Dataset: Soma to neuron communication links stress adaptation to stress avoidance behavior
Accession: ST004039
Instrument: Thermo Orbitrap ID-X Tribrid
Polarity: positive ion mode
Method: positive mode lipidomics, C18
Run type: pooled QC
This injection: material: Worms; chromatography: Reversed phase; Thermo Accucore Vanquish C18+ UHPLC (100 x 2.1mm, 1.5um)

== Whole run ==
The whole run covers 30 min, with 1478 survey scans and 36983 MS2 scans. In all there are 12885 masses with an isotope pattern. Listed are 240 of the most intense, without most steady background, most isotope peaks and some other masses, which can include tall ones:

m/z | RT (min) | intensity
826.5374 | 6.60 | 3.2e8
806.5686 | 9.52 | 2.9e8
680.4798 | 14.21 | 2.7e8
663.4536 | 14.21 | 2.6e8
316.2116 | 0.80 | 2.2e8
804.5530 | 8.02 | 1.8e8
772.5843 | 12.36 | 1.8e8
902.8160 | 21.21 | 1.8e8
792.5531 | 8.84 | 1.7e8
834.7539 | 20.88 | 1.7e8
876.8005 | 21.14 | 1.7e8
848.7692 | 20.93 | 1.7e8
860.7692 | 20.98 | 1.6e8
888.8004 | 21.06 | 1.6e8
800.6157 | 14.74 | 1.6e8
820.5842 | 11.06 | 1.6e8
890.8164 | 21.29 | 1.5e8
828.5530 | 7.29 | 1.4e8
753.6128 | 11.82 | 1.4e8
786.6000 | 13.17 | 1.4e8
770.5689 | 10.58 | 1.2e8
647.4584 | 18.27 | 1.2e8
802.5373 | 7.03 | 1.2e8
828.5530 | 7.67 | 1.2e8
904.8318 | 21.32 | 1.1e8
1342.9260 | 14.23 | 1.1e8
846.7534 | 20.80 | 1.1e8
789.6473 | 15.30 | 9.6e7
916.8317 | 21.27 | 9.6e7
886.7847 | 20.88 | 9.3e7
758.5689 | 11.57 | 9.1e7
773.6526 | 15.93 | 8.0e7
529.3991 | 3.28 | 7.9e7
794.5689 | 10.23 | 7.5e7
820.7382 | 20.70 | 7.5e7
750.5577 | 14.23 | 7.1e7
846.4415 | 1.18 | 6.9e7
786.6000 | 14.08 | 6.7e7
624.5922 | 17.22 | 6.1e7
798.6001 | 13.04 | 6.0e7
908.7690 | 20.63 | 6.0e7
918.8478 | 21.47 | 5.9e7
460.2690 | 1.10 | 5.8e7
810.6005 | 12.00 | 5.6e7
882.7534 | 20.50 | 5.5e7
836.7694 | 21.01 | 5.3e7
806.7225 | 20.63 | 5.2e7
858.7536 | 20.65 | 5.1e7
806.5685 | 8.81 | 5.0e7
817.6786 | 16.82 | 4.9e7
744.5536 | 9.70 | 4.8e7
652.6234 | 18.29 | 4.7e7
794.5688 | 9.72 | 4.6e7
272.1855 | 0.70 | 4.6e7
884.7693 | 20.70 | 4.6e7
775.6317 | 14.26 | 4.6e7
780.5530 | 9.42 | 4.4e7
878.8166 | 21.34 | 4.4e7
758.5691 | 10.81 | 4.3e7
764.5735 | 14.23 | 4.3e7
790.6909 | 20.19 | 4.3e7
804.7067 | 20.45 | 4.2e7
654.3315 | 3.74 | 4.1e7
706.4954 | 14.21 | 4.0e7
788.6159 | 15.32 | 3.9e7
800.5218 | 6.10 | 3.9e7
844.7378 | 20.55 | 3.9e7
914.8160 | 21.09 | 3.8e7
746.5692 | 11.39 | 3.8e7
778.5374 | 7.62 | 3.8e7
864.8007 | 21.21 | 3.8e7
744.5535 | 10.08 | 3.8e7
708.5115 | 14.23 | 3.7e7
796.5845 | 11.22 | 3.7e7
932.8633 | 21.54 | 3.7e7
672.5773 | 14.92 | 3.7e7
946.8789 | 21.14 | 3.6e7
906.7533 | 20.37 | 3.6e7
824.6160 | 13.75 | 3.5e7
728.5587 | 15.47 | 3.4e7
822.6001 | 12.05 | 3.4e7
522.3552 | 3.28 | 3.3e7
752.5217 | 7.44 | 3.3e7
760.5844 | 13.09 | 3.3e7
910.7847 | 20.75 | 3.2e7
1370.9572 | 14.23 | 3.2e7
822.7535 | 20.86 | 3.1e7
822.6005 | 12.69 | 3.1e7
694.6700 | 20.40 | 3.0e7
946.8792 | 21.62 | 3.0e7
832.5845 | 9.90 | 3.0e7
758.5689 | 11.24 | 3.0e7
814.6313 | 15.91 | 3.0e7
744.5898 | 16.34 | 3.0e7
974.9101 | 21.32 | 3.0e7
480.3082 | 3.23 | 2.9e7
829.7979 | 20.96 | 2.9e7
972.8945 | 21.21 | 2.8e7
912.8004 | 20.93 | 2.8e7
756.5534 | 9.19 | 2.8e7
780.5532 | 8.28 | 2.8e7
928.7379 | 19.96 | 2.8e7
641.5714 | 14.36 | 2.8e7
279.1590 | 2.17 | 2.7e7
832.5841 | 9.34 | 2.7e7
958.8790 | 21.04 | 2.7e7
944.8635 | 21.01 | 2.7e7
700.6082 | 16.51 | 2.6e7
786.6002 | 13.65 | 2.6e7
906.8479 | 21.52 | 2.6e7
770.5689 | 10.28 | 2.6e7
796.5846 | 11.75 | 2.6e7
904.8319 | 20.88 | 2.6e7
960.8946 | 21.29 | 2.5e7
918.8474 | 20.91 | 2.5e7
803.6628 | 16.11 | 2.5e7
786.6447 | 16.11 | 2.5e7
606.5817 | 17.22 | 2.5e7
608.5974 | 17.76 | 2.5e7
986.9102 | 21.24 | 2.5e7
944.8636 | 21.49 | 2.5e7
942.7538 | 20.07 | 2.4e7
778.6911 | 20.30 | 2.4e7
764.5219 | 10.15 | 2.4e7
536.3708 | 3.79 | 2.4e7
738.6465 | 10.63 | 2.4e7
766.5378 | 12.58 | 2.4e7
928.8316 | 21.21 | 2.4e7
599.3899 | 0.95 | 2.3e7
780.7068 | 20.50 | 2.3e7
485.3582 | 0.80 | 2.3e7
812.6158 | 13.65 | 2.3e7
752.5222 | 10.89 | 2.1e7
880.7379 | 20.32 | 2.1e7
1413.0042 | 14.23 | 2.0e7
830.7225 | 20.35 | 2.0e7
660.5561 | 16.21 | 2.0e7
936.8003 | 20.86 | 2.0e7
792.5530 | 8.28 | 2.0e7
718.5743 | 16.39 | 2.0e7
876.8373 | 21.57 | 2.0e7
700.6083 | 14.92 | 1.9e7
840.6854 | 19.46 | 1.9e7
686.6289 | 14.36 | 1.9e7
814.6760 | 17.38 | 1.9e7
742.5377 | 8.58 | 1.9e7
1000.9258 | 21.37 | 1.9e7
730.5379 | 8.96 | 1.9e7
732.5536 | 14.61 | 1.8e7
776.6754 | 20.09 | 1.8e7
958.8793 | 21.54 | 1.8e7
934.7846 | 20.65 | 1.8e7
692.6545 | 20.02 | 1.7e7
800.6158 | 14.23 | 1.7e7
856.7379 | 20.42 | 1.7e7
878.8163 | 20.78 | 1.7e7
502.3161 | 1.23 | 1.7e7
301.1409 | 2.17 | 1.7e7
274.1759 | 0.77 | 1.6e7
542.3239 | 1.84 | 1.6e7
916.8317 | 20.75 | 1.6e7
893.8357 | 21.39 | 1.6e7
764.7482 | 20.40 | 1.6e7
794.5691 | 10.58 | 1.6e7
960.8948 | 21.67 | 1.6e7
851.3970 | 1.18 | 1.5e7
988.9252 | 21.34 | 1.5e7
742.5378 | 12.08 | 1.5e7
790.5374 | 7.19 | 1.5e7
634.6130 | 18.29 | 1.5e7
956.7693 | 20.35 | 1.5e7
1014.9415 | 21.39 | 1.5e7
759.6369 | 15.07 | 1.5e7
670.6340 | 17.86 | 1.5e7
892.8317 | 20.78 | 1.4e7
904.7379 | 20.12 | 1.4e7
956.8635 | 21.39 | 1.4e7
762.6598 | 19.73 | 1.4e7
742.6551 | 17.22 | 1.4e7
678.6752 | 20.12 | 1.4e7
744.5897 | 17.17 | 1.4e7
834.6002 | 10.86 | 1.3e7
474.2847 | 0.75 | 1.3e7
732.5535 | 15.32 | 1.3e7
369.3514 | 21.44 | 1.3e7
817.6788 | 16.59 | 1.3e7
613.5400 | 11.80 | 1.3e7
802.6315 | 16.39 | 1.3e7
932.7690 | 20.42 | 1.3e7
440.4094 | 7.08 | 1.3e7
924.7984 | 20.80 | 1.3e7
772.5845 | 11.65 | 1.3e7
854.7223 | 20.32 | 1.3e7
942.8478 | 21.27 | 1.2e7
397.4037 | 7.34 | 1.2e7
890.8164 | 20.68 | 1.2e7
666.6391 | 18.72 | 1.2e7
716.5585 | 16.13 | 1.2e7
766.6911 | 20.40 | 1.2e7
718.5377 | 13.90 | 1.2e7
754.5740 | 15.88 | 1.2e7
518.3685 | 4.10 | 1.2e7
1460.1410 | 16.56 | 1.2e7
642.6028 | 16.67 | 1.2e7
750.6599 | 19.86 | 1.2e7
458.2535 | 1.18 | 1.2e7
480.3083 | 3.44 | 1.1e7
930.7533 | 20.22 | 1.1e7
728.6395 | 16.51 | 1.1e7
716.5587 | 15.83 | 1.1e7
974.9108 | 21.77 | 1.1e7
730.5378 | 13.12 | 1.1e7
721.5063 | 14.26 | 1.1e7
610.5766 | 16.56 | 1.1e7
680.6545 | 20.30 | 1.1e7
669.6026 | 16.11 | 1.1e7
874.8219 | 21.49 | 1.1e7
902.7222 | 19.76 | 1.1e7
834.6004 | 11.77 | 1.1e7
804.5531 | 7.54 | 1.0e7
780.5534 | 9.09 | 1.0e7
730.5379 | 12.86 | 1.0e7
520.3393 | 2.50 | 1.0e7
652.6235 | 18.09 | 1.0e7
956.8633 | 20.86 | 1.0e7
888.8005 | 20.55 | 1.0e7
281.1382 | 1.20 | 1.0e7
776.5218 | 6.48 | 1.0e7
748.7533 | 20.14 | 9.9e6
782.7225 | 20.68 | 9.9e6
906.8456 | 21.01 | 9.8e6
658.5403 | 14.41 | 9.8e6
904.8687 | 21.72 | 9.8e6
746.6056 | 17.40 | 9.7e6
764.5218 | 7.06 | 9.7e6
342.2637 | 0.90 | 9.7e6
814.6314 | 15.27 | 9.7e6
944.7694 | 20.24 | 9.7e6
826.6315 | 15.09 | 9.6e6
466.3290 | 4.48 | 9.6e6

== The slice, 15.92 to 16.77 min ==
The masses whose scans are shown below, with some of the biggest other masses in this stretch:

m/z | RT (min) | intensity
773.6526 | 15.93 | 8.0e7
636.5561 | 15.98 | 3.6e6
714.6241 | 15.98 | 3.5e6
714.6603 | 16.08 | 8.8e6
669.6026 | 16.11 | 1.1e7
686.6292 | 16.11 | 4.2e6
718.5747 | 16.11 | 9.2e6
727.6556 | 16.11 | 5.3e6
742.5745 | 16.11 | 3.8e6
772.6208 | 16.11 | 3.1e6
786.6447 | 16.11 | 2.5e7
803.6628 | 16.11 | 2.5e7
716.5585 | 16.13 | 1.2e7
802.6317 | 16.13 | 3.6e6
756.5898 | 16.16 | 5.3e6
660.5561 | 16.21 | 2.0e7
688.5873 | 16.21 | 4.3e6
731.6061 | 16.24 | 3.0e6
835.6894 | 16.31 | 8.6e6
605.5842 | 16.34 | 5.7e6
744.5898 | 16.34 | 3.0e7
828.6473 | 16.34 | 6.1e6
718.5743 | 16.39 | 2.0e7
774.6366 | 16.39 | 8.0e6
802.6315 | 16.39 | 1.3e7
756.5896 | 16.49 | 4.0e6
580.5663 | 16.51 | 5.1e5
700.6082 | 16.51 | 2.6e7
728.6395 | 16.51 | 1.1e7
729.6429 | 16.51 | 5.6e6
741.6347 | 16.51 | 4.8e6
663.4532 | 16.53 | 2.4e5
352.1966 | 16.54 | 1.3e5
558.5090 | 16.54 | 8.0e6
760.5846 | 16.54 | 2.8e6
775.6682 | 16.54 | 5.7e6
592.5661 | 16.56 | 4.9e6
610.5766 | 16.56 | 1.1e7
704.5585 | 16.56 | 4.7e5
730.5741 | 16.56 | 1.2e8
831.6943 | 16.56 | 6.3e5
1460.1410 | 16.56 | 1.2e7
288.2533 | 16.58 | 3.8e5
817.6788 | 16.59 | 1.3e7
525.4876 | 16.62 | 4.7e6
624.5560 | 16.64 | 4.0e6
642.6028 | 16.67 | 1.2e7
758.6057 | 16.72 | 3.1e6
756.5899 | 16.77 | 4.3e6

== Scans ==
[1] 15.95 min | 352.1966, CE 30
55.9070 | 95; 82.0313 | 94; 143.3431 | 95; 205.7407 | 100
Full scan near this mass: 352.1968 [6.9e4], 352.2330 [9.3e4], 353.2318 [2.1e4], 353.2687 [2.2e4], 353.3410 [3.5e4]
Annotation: Ion formula probably C15H30NO8+. This ion alone may not settle the call. Some main peaks are unassigned, so the spectrum may be mixed. The spectrum may be mixed.

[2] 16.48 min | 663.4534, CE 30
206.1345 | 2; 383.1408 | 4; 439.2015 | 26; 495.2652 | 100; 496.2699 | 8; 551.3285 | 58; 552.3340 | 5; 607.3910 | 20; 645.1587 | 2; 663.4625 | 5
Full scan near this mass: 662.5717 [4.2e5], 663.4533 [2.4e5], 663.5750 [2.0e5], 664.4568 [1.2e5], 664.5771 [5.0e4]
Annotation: [M+H]+ of Tris(2,4-di-tert-butylphenyl)phosphate (C42H63O4P); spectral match. CC(C)(C)c1ccc(OP(=O)(Oc2ccc(C(C)(C)C)cc2C(C)(C)C)Oc2ccc(C(C)(C)C)cc2C(C)(C)C)c(C(C)(C)C)c1. Class: Organic acids and derivatives / Organic phosphoric acids and derivatives.
Annotated peaks:
383.1408: C22H24O4P+
439.2015: C26H32O4P+
495.2652: C30H40O4P+
551.3285: C34H48O4P+
607.3910: C38H56O4P+

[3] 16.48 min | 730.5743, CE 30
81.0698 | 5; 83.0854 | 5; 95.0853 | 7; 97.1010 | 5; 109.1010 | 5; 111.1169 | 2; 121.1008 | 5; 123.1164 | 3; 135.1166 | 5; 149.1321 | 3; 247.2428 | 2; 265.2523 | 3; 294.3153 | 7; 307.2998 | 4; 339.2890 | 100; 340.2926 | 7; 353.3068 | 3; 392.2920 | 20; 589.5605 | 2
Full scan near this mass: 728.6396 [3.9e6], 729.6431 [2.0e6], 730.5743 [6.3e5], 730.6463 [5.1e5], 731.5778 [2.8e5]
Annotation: The ion is C41H81NO7P+. Class: Glycerophospholipids.
Annotated peaks:
81.0698: C6H9+
83.0854: C6H11+
95.0853: C7H11+
97.1010: C7H13+
109.1010: C8H13+
121.1008: C9H13+
135.1166: C10H15+
294.3153: C20H40N+
307.2998: C21H39O+
339.2890: C21H39O3+
392.2920: C20H43NO4P+

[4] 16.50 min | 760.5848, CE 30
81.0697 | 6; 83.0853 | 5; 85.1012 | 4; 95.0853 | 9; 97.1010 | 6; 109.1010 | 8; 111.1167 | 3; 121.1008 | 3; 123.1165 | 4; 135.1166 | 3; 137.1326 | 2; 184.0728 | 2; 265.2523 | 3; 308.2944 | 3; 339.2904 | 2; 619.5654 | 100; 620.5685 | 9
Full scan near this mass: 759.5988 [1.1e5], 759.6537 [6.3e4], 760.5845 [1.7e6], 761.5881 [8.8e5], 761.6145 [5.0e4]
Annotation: PE 37:1, C42H82NO8P, [M+H]+; phosphatidylethanolamine by its class-specific fragments.
Annotated peaks:
81.0697: C6H9+
83.0853: C6H11+
95.0853: C7H11+
97.1010: C7H13+
109.1010: C8H13+
123.1165: C9H15+
619.5654: C40H75O4+

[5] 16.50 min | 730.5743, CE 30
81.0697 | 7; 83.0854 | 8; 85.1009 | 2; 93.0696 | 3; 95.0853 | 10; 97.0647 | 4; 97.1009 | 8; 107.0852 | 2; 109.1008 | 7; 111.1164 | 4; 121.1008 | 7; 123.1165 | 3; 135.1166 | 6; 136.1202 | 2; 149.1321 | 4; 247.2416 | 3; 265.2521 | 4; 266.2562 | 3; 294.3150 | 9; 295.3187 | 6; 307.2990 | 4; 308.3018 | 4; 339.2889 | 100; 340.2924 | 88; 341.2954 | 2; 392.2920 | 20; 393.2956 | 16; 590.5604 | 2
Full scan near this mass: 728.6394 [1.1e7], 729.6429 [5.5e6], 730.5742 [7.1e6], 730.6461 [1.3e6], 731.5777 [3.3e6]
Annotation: The ion is C41H81NO7P+. Class: Glycerophospholipids.
Annotated peaks:
81.0697: C6H9+
83.0854: C6H11+
95.0853: C7H11+
97.1009: C7H13+
109.1008: C8H13+
121.1008: C9H13+
135.1166: C10H15+
265.2521: C18H33O+
294.3150: C20H40N+
307.2990: C21H39O+
339.2889: C21H39O3+
392.2920: C20H43NO4P+

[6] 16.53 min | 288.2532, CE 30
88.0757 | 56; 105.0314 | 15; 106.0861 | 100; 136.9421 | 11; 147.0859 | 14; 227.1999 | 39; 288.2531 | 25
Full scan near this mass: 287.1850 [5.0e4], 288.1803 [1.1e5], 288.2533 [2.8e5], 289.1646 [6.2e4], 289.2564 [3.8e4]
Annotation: [M+H]+ of C16H33NO3: Lauryl diethanolamide, CCCCCCCCCCCC(=O)N(CCO)CCO, or an isomer much like it. Class: Fatty Acyls.
Annotated peaks:
88.0757: C4H10NO+
106.0861: C4H12NO2+
227.1999: C14H27O2+
288.2531: C16H34NO3+ (precursor)
Ranked candidates for C16H33NO3 [M+H]+:
Lauryl diethanolamide, CCCCCCCCCCCC(=O)N(CCO)CCO 16%
something else 84%

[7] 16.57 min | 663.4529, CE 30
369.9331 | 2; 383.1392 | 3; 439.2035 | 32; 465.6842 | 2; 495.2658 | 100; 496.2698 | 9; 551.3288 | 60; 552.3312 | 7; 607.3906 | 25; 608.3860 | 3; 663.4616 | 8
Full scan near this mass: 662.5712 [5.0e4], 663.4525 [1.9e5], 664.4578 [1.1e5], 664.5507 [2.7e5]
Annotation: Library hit: Tris(2,4-di-tert-butylphenyl)phosphate; C42H63O4P; [M+H]+; c1(OP(=O)(Oc2ccc(C(C)(C)C)cc2C(C)(C)C)Oc2ccc(C(C)(C)C)cc2C(C)(C)C)ccc(C(C)(C)C)cc1C(C)(C)C.
Annotated peaks:
383.1392: C22H24O4P+
439.2035: C26H32O4P+
495.2658: C30H40O4P+
551.3288: C34H48O4P+
607.3906: C38H56O4P+

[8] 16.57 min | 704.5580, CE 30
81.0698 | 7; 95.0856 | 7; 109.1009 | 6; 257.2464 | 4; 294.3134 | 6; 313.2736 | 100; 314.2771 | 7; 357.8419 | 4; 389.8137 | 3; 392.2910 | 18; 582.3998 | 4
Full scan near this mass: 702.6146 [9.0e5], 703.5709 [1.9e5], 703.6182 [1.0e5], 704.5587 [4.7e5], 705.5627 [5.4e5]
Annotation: [M+H]+ of PE O-34:1, C39H78NO7P; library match, given at the level the spectrum supports. Only the total of carbons and double bonds is known.
Annotated peaks:
95.0856: C7H11+
109.1009: C8H13+
257.2464: C16H33O2+
313.2736: C19H37O3+
392.2910: C20H43NO4P+

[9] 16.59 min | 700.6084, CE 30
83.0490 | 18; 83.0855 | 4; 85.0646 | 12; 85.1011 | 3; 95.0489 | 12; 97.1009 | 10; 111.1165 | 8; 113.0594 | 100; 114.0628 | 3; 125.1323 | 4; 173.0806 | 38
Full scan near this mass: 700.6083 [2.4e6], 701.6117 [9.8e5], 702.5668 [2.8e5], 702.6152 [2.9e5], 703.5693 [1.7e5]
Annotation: The ion is C41H82NO7+.
Annotated peaks:
83.0490: C5H7O+
83.0855: C6H11+
85.0646: C5H9O+
95.0489: C6H7O+
97.1009: C7H13+
111.1165: C8H15+
113.0594: C6H9O2+
125.1323: C9H17+
173.0806: C8H13O4+

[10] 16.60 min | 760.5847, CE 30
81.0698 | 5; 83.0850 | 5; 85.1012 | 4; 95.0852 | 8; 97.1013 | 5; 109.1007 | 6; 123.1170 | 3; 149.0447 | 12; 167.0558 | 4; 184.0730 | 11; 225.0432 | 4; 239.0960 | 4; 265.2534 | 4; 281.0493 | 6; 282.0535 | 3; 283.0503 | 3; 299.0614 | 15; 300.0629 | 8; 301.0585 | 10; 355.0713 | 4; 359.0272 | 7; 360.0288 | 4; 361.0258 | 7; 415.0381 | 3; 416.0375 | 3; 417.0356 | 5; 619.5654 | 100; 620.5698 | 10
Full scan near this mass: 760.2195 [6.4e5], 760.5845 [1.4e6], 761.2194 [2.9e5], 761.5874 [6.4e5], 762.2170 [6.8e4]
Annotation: The ion is C42H83NO8P+. Class: Glycerophospholipids.
Annotated peaks:
81.0698: C6H9+
83.0850: C6H11+
95.0852: C7H11+
97.1013: C7H13+
109.1007: C8H13+
149.0447: C5H9O5+
184.0730: C5H15NO4P+
619.5654: C40H75O4+

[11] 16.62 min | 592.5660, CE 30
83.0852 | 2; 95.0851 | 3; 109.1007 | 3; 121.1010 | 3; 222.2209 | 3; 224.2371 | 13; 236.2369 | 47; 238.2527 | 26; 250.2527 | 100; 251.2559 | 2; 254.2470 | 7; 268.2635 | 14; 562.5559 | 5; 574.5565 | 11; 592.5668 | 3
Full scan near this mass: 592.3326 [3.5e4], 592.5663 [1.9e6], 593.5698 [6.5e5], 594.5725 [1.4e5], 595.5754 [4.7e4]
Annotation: A weak lead: Cer 38:2;O2, C38H73NO3, [M+H]+.
Annotated peaks:
224.2371: C15H30N+
236.2369: C16H30N+
238.2527: C16H32N+
250.2527: C17H32N+
254.2470: C16H32NO+
268.2635: C17H34NO+
562.5559: C37H72NO2+
592.5668: C38H74NO3+ (precursor)

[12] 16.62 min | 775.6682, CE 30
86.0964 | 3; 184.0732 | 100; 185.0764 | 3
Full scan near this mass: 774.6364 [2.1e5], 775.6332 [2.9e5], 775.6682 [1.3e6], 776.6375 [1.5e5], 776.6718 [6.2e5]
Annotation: Lipid: SM 39:0;O2 (C44H91N2O6P, [M+H]+).
Annotated peaks:
184.0732: C5H15NO4P+

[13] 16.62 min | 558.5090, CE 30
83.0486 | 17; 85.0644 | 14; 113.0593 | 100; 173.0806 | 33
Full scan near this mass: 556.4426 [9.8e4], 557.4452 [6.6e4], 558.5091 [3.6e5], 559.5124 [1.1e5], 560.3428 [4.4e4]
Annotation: C33H68NO5+; most likely C33H64O5 as [M+NH4]+. No structure assigned.
Annotated peaks:
83.0486: C5H7O+
85.0644: C5H9O+
113.0593: C6H9O2+
173.0806: C8H13O4+

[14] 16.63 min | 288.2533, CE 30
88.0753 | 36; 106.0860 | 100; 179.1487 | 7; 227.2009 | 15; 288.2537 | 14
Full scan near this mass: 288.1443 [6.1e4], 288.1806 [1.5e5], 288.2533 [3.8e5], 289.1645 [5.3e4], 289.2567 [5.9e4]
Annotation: [M+H]+ of C16H33NO3: Lauryl diethanolamide, CCCCCCCCCCCC(=O)N(CCO)CCO, or an isomer much like it. Class: Fatty Acyls.
Annotated peaks:
88.0753: C4H10NO+
106.0860: C4H12NO2+
227.2009: C14H27O2+
288.2537: C16H34NO3+ (precursor)
Ranked candidates for C16H33NO3 [M+H]+:
Lauryl diethanolamide, CCCCCCCCCCCC(=O)N(CCO)CCO 16%
something else 84%

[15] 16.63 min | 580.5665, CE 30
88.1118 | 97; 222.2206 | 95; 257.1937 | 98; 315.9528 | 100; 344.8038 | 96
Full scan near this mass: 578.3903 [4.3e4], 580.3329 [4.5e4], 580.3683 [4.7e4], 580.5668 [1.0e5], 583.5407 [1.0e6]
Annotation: The ion is C37H74NO3+. This scan alone may not settle the call. Some main peaks are unassigned, so the spectrum may be mixed.

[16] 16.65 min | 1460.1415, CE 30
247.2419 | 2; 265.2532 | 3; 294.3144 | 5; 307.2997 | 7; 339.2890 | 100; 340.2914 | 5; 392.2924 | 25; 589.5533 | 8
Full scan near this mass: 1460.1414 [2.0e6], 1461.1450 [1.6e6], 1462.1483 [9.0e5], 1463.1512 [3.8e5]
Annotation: Likely the lipid PE O-36:2 (C41H80NO7P, [2M+H]+). This ion alone may not settle the call.
Annotated peaks:
294.3144: C20H40N+
307.2997: C21H39O+
339.2890: C21H39O3+
392.2924: C20H43NO4P+

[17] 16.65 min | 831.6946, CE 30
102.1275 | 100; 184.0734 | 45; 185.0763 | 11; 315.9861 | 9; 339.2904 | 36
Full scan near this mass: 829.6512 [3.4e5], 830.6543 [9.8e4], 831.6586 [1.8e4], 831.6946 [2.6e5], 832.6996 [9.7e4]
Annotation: Ion formula probably C47H96N2O7P+. This ion alone may not settle the call.
Annotated peaks:
102.1275: C6H16N+
184.0734: C5H15NO4P+
339.2904: C24H37N+•

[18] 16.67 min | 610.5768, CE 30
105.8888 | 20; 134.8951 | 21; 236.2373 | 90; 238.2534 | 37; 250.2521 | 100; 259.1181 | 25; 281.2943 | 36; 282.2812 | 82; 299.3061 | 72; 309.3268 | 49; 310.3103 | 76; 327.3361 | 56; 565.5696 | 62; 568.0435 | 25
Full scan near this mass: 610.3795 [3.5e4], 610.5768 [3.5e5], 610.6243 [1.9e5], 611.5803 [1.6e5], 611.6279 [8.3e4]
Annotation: C38H76NO4+; most likely C38H75NO4 as [M+H]+. No structure assigned.

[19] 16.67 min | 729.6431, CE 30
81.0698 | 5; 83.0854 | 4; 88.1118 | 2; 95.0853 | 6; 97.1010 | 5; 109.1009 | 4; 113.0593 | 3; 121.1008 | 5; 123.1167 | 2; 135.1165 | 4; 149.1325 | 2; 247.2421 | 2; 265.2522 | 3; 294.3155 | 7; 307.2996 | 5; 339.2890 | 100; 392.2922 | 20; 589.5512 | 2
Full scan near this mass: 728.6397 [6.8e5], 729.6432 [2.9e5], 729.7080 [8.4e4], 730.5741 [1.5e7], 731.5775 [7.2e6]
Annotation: Ion formula probably C43H86NO7+. The selected precursor is its M+1 isotope peak.

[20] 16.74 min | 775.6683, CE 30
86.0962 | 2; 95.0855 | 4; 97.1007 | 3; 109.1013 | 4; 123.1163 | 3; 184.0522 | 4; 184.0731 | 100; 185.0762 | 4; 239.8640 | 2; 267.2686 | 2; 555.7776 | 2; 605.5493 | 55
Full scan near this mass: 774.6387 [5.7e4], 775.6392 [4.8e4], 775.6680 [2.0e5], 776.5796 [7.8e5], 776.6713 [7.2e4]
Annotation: [M+H]+ of SM 39:0;O2, C44H91N2O6P (rule-based lipid annotation). Only the total of carbons and double bonds is known.
Annotated peaks:
184.0731: C5H15NO4P+

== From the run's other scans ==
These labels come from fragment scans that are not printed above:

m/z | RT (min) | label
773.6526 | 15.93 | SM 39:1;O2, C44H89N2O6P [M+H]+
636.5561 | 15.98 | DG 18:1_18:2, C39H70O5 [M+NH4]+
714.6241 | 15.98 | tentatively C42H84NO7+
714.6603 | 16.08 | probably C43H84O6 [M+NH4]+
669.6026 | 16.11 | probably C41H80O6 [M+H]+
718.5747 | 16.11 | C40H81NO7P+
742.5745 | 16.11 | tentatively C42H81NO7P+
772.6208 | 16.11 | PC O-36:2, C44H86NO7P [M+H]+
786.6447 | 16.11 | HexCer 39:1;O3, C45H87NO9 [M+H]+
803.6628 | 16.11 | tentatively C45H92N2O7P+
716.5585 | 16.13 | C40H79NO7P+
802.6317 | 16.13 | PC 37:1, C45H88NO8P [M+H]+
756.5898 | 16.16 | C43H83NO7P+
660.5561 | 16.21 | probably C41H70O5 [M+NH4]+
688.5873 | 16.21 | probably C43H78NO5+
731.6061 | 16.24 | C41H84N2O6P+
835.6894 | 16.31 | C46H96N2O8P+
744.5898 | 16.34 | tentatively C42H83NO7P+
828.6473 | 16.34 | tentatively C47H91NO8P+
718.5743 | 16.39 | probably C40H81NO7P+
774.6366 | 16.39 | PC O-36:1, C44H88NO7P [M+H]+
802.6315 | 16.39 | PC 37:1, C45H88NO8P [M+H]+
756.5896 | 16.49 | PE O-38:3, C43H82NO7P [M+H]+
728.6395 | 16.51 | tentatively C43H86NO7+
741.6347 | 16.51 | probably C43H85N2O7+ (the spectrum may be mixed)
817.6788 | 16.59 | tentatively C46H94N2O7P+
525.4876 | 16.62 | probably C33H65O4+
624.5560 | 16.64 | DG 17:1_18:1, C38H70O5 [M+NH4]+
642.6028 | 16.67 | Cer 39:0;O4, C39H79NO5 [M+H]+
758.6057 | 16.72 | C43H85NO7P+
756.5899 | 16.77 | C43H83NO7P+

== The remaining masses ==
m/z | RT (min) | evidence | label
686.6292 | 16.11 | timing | probably [M+NH4]+ of the molecule that gives 669.6026 (C41H80O6)
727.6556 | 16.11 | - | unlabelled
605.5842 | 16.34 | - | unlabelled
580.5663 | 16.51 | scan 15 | probably C37H74NO3+ (the spectrum may be mixed)
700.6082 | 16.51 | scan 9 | C41H82NO7+
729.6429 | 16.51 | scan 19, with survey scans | probably an isotope peak of 728.6395
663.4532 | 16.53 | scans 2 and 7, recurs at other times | putatively Tris(2,4-di-tert-butylphenyl)phosphate, C42H63O4P [M+H]+, usually a lab contaminant (perhaps background, or a peak's tail)
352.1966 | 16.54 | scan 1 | tentatively C15H30NO8+ (the spectrum may be mixed)
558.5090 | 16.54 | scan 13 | probably C33H64O5 [M+NH4]+
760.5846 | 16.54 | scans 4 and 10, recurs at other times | PE 37:1, C42H82NO8P [M+H]+ (perhaps background, or a peak's tail)
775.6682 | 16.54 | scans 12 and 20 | SM 39:0;O2, C44H91N2O6P [M+H]+
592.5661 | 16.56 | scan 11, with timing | tentatively Cer 38:2;O2, C38H73NO3 [M+H]+, though it may just be [M+H-H2O]+ of the molecule that gives 610.5766 (C38H75NO4)
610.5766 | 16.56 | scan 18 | probably C38H75NO4 [M+H]+
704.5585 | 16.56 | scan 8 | putatively PE O-34:1, C39H78NO7P [M+H]+
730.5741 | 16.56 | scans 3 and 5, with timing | probably [M+H]+ of the molecule that gives 1460.1410 (likely PE O-36:2)
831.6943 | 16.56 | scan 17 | tentatively C47H96N2O7P+
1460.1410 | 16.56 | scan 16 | likely PE O-36:2, C41H80NO7P [2M+H]+
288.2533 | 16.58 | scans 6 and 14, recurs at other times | Lauryl diethanolamide or an isomer, C16H33NO3 [M+H]+, usually a lab contaminant (perhaps background, or a peak's tail)

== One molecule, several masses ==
- At 16.11 min, 2 masses probably come from one molecule, C41H80O6: 669.6026 [M+H]+ and 686.6292 [M+NH4]+.
- At 16.56 min, 2 masses probably come from one molecule, likely PE O-36:2 (C41H80NO7P): 1460.1410 [2M+H]+ and 730.5741 [M+H]+.